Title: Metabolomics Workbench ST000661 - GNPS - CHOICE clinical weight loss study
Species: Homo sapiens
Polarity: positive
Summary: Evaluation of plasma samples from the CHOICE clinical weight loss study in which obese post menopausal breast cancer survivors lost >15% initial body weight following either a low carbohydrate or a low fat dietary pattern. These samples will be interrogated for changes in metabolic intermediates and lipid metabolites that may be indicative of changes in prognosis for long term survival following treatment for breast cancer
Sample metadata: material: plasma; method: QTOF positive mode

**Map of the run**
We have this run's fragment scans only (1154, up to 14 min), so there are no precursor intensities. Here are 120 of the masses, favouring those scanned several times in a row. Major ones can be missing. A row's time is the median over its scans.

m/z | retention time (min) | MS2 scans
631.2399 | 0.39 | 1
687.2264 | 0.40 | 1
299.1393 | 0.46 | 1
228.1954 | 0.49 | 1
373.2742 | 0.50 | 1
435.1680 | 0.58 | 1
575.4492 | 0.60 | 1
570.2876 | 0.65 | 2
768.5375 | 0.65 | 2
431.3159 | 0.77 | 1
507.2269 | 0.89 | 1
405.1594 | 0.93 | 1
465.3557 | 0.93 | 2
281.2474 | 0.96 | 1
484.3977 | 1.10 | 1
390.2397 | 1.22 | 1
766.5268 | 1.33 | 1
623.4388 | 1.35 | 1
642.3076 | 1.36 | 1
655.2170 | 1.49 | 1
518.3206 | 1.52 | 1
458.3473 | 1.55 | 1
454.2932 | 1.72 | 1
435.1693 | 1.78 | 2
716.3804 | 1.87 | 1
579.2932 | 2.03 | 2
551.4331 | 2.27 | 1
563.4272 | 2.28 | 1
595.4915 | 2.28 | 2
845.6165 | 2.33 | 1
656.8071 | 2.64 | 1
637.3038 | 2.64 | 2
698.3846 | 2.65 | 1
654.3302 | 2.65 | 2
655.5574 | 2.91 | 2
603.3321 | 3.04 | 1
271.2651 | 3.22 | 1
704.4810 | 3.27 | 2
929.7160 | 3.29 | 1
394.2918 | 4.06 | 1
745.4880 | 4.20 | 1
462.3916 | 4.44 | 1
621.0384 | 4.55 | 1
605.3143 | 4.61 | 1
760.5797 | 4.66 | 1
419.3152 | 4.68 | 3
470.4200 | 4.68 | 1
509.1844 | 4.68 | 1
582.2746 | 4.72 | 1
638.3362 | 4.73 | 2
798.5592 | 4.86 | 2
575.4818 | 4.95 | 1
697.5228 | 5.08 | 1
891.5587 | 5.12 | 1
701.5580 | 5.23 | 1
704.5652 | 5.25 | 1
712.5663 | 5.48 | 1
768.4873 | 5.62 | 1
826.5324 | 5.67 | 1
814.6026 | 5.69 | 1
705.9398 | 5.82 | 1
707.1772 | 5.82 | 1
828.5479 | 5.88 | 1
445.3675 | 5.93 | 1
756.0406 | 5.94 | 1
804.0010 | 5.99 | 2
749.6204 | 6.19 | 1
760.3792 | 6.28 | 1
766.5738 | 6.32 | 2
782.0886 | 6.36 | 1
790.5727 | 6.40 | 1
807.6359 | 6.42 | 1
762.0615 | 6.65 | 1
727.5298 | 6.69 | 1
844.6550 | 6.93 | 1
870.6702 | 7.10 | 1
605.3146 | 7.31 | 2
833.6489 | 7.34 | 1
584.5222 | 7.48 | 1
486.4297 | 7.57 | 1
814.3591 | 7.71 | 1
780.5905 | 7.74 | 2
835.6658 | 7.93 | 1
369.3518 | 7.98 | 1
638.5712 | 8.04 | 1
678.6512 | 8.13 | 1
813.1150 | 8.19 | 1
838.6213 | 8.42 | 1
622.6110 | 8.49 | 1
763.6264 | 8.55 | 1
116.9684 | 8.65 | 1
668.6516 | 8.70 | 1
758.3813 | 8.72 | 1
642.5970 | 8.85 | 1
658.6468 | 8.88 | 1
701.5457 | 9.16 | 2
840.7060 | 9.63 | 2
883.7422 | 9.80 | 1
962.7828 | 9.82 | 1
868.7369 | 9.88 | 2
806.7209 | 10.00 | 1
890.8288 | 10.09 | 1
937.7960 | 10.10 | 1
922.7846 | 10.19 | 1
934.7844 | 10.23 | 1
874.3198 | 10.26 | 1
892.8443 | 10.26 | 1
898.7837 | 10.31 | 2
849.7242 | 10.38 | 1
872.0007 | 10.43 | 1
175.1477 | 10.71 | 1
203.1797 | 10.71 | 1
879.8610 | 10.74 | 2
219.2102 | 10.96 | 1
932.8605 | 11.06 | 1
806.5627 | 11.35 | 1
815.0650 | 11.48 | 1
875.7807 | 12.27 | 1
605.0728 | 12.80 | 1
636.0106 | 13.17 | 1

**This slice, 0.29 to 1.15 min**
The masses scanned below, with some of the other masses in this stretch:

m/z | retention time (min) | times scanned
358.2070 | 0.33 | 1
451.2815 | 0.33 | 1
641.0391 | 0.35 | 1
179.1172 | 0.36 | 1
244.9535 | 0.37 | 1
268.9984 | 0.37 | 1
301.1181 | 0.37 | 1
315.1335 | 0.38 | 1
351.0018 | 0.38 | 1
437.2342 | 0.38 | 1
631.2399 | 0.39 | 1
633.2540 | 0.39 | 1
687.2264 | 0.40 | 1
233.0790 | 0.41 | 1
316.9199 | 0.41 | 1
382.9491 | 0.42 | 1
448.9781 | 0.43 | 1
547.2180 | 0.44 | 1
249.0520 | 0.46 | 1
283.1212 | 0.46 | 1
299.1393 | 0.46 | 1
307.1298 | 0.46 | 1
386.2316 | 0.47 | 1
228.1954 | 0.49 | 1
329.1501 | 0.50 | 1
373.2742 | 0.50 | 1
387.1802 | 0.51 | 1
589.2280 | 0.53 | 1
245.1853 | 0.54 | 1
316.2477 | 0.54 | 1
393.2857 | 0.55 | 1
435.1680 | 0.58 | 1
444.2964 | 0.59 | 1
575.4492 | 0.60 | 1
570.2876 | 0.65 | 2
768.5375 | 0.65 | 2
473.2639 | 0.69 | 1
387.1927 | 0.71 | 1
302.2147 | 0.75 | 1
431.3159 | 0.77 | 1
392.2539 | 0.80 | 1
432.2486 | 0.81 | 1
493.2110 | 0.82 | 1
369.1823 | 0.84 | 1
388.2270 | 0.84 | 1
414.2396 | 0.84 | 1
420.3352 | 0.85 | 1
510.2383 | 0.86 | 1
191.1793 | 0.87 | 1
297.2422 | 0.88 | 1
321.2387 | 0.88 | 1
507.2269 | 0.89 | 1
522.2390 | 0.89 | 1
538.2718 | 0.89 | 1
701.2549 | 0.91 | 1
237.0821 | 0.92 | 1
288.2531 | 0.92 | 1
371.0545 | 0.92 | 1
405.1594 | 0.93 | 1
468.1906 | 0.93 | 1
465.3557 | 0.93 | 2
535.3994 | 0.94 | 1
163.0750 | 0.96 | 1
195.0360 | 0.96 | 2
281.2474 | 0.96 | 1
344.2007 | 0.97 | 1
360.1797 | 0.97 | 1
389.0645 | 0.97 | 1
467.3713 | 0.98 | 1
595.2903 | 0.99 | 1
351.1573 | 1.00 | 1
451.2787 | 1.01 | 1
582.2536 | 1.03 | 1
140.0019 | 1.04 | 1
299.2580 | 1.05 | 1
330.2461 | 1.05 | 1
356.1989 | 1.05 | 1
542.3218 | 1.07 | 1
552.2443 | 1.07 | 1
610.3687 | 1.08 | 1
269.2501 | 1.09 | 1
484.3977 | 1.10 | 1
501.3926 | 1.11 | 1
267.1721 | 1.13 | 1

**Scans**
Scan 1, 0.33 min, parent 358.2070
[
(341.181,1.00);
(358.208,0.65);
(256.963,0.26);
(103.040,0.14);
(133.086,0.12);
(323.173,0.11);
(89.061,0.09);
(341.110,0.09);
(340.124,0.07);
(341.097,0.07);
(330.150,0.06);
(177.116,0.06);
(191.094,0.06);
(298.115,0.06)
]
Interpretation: Tentative composition C15H28N5O5+. (p = 0.57).
Peak formulas, by exact mass:
- m/z 89.061 C4H9O2+
- m/z 133.086 C6H13O3+
- m/z 191.094 C9H11N4O+
- m/z 323.173 C15H23N4O4+
- m/z 341.181 C15H25N4O5+
- m/z 358.208 C15H28N5O5+ precursor

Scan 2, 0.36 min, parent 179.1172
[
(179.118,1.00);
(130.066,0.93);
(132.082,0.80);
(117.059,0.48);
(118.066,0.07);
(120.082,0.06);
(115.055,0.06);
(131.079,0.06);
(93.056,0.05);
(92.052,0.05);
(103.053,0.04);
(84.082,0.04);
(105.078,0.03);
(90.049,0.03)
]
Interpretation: Small ions: 132.082 C9H10N+, 120.082 C8H10N+, 118.066 C8H8N+. No confident formula. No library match.

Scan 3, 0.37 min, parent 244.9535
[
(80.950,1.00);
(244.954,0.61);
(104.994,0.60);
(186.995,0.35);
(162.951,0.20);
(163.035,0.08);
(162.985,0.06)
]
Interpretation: Likely inorganic or metal-containing ion. (p = 0.80)

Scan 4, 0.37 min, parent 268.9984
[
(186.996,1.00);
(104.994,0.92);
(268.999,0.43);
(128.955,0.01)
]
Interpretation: Likely salt cluster ion: C6H9O6Na4+. (p = 0.97)

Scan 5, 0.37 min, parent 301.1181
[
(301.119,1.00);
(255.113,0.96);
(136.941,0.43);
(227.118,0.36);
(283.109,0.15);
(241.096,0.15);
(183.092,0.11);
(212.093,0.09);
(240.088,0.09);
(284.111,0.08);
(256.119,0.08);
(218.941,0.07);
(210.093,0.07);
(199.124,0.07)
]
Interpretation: Tentative composition C16H17N2O4+. Possibly formed in the source. (p = 0.53).
Peak formulas, by exact mass:
- m/z 183.092 C12H11N2+
- m/z 199.124 C13H15N2+
- m/z 210.093 C14H12NO+
- m/z 212.093 C10H14NO4+
- m/z 227.118 C14H15N2O+
- m/z 255.113 C15H15N2O2+
- m/z 283.109 C16H15N2O3+
- m/z 301.119 C16H17N2O4+ precursor

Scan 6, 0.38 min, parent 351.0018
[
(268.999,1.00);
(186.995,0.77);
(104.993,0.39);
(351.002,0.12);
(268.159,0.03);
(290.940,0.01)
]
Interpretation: Likely salt cluster ion: C8H12O8Na5+. (p = 0.88)

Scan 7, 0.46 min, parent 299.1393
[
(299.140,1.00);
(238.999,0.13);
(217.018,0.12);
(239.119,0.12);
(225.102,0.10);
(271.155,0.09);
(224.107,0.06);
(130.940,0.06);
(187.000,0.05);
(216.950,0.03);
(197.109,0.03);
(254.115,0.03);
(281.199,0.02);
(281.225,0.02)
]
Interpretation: Neutral losses: C2H4O2 to 239.119, C2H5NO2 to 224.107. No confident formula. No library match.

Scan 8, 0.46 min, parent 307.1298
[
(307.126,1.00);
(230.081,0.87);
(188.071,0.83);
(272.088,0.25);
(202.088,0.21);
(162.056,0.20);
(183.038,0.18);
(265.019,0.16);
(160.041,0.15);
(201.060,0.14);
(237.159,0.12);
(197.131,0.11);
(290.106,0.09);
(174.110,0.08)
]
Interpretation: Candidate ion formulas, none certain: C15H19N2O5+, score 0.23. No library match.

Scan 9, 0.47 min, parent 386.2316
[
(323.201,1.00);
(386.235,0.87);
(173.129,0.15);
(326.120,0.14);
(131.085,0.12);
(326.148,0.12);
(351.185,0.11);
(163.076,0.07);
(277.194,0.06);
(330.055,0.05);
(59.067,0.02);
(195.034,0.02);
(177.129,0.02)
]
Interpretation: C23H32NO4+; most likely C23H28O4 as [M+NH4]+. No structure assigned. (p = 0.93).
Structure candidates for C23H28O4 [M+NH4]+, most likely first:
- 0.53 CC(C(=O)O)c1ccc(CCCCCc2ccc(C(C)C(=O)O)cc2)cc1
- 0.09 2-[4-[7-[4-(carboxymethyl)phenyl]heptyl]phenyl]acetic acid, O=C(O)Cc1ccc(CCCCCCCc2ccc(CC(=O)O)cc2)cc1
- 0.05 CC(C(=O)O)c1ccc(CC(C)(C)Cc2ccc(C(C)C(=O)O)cc2)cc1
- 0.33 none of these
Peak formulas, by exact mass:
- m/z 163.076 C10H11O2+
- m/z 277.194 C21H25+
- m/z 323.201 C22H27O2+
- m/z 386.235 C23H32NO4+ precursor

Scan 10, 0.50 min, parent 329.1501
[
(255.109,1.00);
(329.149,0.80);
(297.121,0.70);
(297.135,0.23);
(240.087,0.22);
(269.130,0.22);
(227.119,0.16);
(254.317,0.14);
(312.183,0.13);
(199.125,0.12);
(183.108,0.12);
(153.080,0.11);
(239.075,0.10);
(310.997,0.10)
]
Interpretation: Tentative composition C18H21N2O4+.

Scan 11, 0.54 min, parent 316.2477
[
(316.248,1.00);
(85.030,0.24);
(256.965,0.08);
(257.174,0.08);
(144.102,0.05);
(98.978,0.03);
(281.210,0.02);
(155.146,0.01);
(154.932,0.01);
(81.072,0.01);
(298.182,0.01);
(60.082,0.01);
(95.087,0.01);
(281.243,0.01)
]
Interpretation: Level 3: CAR 10:0 | C17H33NO4 | [M+H]+.
Peak formulas, by exact mass:
- m/z 60.082 C3H10N+
- m/z 144.102 C7H14NO2+
- m/z 257.174 C14H25O4+
- m/z 281.210 C17H29O3+
- m/z 316.248 C17H34NO4+ precursor

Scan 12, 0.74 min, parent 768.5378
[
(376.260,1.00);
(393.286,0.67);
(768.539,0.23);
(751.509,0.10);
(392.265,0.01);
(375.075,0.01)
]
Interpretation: Tentative composition C42H70N7O6+. This ion alone may not settle the call. (p = 0.51).
Peak formulas, by exact mass:
- m/z 376.260 C21H34N3O3+
- m/z 393.286 C21H37N4O3+
- m/z 751.509 C42H67N6O6+
- m/z 768.539 C42H70N7O6+ precursor

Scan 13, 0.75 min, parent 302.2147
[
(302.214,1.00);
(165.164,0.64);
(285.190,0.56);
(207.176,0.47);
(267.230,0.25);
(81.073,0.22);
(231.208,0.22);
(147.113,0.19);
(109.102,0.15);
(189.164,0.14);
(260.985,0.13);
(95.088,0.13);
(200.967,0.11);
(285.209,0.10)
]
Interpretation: Tentative composition C16H32NO2S+. (p = 0.52).
Peak formulas, by exact mass:
- m/z 109.102 C8H13+
- m/z 165.164 C12H21+
- m/z 189.164 C14H21+
- m/z 207.176 C14H23O+
- m/z 285.190 C16H29O2S+
- m/z 302.214 C16H32NO2S+ precursor

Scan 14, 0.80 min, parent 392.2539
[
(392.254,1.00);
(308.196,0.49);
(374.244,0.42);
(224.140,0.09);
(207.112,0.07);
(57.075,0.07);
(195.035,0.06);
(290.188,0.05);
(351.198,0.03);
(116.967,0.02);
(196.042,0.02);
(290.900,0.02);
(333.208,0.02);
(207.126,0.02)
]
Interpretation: C21H34N3O4+; most likely C21H33N3O4 as [M+H]+. No structure assigned. (p = 0.95). Class: Benzene and substituted derivatives.
Structure candidates for C21H33N3O4 [M+H]+, most likely first:
- 0.04 CC(C)(C)C(=O)Nc1cc(NC(=O)C(C)(C)C)c(O)c(NC(=O)C(C)(C)C)c1 (in silico)
- 0.04 CC(C)CC(=O)Nc1cc(NC(=O)CC(C)C)c(O)c(NC(=O)CC(C)C)c1 (in silico)
- 0.03 CCCCC(=O)Nc1cc(NC(=O)CCCC)c(O)c(NC(=O)CCCC)c1 (in silico)
- 0.89 none of these
Peak formulas, by exact mass:
- m/z 207.112 C11H15N2O2+
- m/z 224.140 C11H18N3O2+
- m/z 290.188 C16H24N3O2+
- m/z 308.196 C16H26N3O3+
- m/z 374.244 C21H32N3O3+
- m/z 392.254 C21H34N3O4+ precursor

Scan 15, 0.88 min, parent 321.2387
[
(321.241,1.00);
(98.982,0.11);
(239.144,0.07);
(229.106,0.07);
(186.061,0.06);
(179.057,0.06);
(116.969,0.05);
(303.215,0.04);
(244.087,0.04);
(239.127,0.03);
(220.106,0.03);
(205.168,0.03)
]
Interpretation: Tentative composition C18H34NaO3+. This ion alone may not settle the call.

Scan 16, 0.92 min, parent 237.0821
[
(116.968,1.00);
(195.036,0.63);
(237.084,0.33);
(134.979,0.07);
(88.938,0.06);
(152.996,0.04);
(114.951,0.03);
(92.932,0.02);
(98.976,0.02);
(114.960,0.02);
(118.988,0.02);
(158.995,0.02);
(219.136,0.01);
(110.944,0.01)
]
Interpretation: Likely inorganic or metal-containing ion. (p = 0.93)

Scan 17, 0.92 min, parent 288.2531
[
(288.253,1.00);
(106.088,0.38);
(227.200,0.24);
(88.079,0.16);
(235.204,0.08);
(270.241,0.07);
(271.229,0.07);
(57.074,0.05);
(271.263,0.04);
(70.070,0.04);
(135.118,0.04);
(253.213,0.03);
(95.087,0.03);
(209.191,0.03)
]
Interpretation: Composition C16H34NO3+; not identified further. A better scan would help confirm this.

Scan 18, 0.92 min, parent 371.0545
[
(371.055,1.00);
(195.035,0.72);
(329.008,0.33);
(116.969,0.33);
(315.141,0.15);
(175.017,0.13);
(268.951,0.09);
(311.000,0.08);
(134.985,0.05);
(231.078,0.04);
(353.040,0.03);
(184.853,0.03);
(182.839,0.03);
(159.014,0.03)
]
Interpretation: Likely metal adduct ion. (p = 0.78)

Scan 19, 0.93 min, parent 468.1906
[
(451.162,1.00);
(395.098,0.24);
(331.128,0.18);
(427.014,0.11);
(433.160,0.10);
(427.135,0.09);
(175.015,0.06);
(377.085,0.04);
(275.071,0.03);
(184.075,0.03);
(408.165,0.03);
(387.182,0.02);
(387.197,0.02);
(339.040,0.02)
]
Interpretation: No confident formula. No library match.

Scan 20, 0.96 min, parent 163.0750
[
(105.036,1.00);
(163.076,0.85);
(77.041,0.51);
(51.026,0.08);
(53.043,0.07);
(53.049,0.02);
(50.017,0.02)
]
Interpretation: Tentative composition C10H11O2+. A better scan would help confirm this. Some main peaks are unassigned, so the spectrum may be mixed.

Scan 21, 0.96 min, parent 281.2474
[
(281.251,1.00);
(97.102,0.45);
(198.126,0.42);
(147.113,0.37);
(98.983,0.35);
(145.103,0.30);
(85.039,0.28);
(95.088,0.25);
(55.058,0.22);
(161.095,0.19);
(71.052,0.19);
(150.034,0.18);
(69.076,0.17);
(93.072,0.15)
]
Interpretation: Small ions: 97.102 C7H13+. No confident formula. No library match.

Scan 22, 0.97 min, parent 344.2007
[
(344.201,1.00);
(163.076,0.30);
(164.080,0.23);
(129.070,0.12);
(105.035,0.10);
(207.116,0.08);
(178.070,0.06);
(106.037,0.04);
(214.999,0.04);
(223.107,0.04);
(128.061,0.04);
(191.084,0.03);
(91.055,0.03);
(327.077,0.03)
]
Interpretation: Tentative composition C24H26NO+.

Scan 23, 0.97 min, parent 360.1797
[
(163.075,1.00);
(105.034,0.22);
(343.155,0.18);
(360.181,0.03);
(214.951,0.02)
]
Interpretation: [M+NH4]+ of C20H22O5; a weak lead is Di(propylene glycol) dibenzoate, CC(COCC(C)OC(=O)c1ccccc1)OC(=O)c1ccccc1 or something close to it. (p = 0.64).
Structure candidates for C20H22O5 [M+NH4]+, most likely first:
- 0.29 Di(propylene glycol) dibenzoate, CC(COCC(C)OC(=O)c1ccccc1)OC(=O)c1ccccc1
- 0.10 2-(2-benzoyloxypropoxy)propyl benzoate, CC(COC(=O)c1ccccc1)OCC(C)OC(=O)c1ccccc1
- 0.08 2-(1-benzoyloxypropan-2-yloxy)propyl benzoate, CC(COC(=O)c1ccccc1)OC(C)COC(=O)c1ccccc1
- 0.07 3-(3-benzoyloxypropoxy)propyl benzoate, O=C(OCCCOCCCOC(=O)c1ccccc1)c1ccccc1
- 0.46 none of these
Peak formulas, by exact mass:
- m/z 105.034 C7H5O+
- m/z 163.075 C10H11O2+
- m/z 343.155 C20H23O5+
- m/z 360.181 C20H26NO5+ precursor

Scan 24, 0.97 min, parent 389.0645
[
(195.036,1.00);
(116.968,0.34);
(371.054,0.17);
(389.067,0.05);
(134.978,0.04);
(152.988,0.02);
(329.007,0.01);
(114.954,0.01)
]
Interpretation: Possibly a dimer of the ion at 195.036. No confident formula. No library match.

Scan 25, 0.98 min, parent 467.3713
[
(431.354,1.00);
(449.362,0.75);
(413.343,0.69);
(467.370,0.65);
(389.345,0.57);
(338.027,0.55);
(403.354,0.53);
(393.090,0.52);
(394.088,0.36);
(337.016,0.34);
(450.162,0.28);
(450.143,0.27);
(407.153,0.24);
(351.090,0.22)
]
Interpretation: Neutral losses: H2O to 449.362, 3 H2O to 413.343. Candidate ion formulas, none certain: C28H51O5+, score 0.67. The first would be C28H50O5 as [M+H]+. Assuming C28H51O5+: fragment formulas: 449.362 C28H49O4+, 431.354 C28H47O3+, 413.343 C28H45O2+. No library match.

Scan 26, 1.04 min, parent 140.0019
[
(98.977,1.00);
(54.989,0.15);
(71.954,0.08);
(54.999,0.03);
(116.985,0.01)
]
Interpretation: Likely inorganic or metal-containing ion. (p = 0.80)

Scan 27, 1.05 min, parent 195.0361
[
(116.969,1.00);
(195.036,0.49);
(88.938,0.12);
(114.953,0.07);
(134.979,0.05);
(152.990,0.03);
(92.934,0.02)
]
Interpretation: Likely inorganic or metal-containing ion. (p = 0.80)

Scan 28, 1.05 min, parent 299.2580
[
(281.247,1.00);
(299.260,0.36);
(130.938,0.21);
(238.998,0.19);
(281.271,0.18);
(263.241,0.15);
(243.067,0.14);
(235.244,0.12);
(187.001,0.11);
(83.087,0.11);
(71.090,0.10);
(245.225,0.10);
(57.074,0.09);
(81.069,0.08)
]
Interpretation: C18H35O3+; most likely C18H34O3 as [M+H]+. No structure assigned. A better scan would help confirm this. (p = 0.84).
Structure candidates, most likely first:
- 0.06 10-Oxooctadecanoic acid, CCCCCCCCC(=O)CCCCCCCCC(=O)O as [M+H]+
- 0.03 12-Oxooctadecanoic acid, CCCCCCC(=O)CCCCCCCCCCC(=O)O as [M+H]+
- 0.03 9,10-Dihydroxystearic acid, CCCCCCCCC(O)C(O)CCCCCCCC(=O)O as [M+H-H2O]+
- 0.88 none of these
Peak formulas, by exact mass:
- m/z 81.069 C6H9+
- m/z 235.244 C17H31+
- m/z 281.247 C18H33O2+
- m/z 299.260 C18H35O3+ precursor

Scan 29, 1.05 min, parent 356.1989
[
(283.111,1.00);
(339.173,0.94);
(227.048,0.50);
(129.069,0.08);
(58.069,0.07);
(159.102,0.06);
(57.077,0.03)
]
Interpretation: Neutral losses: NH3 to 339.173. Candidate ion formulas, none certain: C17H30N3O3S+, score 0.89. The first would be C17H29N3O3S as [M+H]+. Assuming C17H30N3O3S+: assigned product ions: 339.173 C17H27N2O3S+, 283.111 C13H19N2O3S+, 227.048 C9H11N2O3S+, 159.102 C8H15O3+. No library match.

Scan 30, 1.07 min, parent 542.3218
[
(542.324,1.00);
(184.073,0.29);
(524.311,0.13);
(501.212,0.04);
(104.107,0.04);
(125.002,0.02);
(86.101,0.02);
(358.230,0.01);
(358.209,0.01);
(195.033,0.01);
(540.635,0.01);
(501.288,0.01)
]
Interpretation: [M+H]+ of LPC 20:5, C28H48NO7P (rule-based lipid annotation).
Peak formulas, by exact mass:
- m/z 104.107 C5H14NO+
- m/z 184.073 C5H15NO4P+
- m/z 542.324 C28H49NO7P+ precursor

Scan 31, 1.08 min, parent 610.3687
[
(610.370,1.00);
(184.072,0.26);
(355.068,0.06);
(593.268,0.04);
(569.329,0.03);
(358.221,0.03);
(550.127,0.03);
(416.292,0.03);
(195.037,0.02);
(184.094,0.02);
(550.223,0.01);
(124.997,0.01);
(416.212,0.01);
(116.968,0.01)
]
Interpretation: Tentative composition C29H57NO10P+.

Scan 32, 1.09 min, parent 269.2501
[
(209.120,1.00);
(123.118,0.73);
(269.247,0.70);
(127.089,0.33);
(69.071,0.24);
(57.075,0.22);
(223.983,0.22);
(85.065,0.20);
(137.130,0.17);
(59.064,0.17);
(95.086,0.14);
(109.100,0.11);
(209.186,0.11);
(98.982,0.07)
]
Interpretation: Small ions: 123.118 C9H15+, 69.071 C5H9+. No confident formula. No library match.

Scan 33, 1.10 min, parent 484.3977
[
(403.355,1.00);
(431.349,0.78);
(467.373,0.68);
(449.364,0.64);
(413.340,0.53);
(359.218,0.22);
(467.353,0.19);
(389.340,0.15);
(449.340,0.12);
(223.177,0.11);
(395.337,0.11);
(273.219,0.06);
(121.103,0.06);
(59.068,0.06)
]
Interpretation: Composition C28H54NO5+; not identified further. A better scan would help confirm this.

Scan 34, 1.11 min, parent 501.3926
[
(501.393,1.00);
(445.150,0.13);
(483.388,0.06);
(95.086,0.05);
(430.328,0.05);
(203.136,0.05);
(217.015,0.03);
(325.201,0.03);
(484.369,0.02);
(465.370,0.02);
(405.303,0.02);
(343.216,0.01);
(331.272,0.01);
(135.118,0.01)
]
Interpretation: Tentative composition C32H53O4+. A better scan would help confirm this.

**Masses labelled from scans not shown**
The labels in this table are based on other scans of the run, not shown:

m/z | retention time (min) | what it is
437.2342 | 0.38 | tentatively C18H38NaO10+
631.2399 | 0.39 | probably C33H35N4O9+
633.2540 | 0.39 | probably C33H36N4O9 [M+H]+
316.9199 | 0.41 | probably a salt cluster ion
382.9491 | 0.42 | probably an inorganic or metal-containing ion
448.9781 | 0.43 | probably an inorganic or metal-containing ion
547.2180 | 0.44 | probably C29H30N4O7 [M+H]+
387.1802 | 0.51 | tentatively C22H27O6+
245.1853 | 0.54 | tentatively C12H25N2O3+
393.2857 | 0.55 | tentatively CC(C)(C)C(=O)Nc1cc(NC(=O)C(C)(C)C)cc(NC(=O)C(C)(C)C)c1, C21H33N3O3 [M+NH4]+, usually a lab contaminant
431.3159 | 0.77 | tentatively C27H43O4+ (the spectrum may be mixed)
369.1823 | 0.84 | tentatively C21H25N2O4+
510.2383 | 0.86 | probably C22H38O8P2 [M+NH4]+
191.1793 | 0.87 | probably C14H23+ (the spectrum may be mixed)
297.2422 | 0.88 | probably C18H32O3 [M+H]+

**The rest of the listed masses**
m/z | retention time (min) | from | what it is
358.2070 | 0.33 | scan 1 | tentatively C15H28N5O5+
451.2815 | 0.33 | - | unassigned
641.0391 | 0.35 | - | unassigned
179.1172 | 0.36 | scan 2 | unassigned
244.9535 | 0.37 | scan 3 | probably an inorganic or metal-containing ion
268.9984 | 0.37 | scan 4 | probably a salt cluster ion
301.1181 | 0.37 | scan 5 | tentatively C16H17N2O4+
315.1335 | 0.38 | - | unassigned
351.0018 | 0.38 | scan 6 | probably a salt cluster ion
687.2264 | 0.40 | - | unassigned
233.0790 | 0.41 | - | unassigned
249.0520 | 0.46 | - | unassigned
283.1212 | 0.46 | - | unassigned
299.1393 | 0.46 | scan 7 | unassigned
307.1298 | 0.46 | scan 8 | unassigned
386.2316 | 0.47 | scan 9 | probably C23H28O4 [M+NH4]+
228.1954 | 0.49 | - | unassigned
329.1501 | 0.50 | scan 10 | tentatively C18H21N2O4+
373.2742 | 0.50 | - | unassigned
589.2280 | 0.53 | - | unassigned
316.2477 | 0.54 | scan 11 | CAR 10:0, C17H33NO4 [M+H]+
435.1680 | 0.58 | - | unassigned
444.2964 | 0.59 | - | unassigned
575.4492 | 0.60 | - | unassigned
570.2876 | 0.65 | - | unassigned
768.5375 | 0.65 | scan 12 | tentatively C42H70N7O6+
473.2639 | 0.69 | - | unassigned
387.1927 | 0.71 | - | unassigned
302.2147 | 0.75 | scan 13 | tentatively C16H32NO2S+
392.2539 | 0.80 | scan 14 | probably C21H33N3O4 [M+H]+
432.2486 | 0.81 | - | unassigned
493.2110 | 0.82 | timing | probably [M+H]+ of the molecule that gives 510.2383 (C22H38O8P2)
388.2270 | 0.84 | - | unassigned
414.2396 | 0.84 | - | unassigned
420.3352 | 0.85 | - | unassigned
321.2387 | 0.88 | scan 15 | tentatively C18H34NaO3+
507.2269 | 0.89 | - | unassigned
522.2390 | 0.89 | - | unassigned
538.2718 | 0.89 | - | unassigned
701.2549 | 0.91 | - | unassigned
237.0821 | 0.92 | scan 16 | probably an inorganic or metal-containing ion
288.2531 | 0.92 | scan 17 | probably C16H34NO3+
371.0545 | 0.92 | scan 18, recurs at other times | probably a metal adduct ion (perhaps background, or a peak's tail)
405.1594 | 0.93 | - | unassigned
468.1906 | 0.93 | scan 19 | unassigned
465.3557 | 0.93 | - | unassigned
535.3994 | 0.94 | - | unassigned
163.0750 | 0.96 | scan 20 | tentatively C10H11O2+ (the spectrum may be mixed)
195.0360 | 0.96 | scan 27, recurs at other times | probably an inorganic or metal-containing ion (perhaps background, or a peak's tail)
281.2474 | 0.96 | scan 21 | unassigned
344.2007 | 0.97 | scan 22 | tentatively C24H26NO+
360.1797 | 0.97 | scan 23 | tentatively Di(propylene glycol) dibenzoate or an isomer, C20H22O5 [M+NH4]+, usually a lab contaminant
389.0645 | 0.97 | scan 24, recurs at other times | unassigned (perhaps background, or a peak's tail)
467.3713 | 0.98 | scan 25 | unassigned
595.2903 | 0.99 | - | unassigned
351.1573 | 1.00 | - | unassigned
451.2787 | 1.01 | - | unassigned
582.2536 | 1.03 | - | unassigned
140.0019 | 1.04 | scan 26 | probably an inorganic or metal-containing ion
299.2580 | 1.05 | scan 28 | probably C18H34O3 [M+H]+
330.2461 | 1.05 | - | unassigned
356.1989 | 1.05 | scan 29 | unassigned
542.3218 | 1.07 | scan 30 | LPC 20:5, C28H48NO7P [M+H]+
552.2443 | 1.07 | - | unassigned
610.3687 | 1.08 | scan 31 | tentatively C29H57NO10P+
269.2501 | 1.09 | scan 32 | unassigned
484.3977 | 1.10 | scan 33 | probably C28H54NO5+
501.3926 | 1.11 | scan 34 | tentatively C32H53O4+
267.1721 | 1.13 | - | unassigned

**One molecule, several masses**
- At 0.86 min, 2 masses probably come from one molecule, C22H38O8P2: 510.2383 [M+NH4]+ and 493.2110 [M+H]+.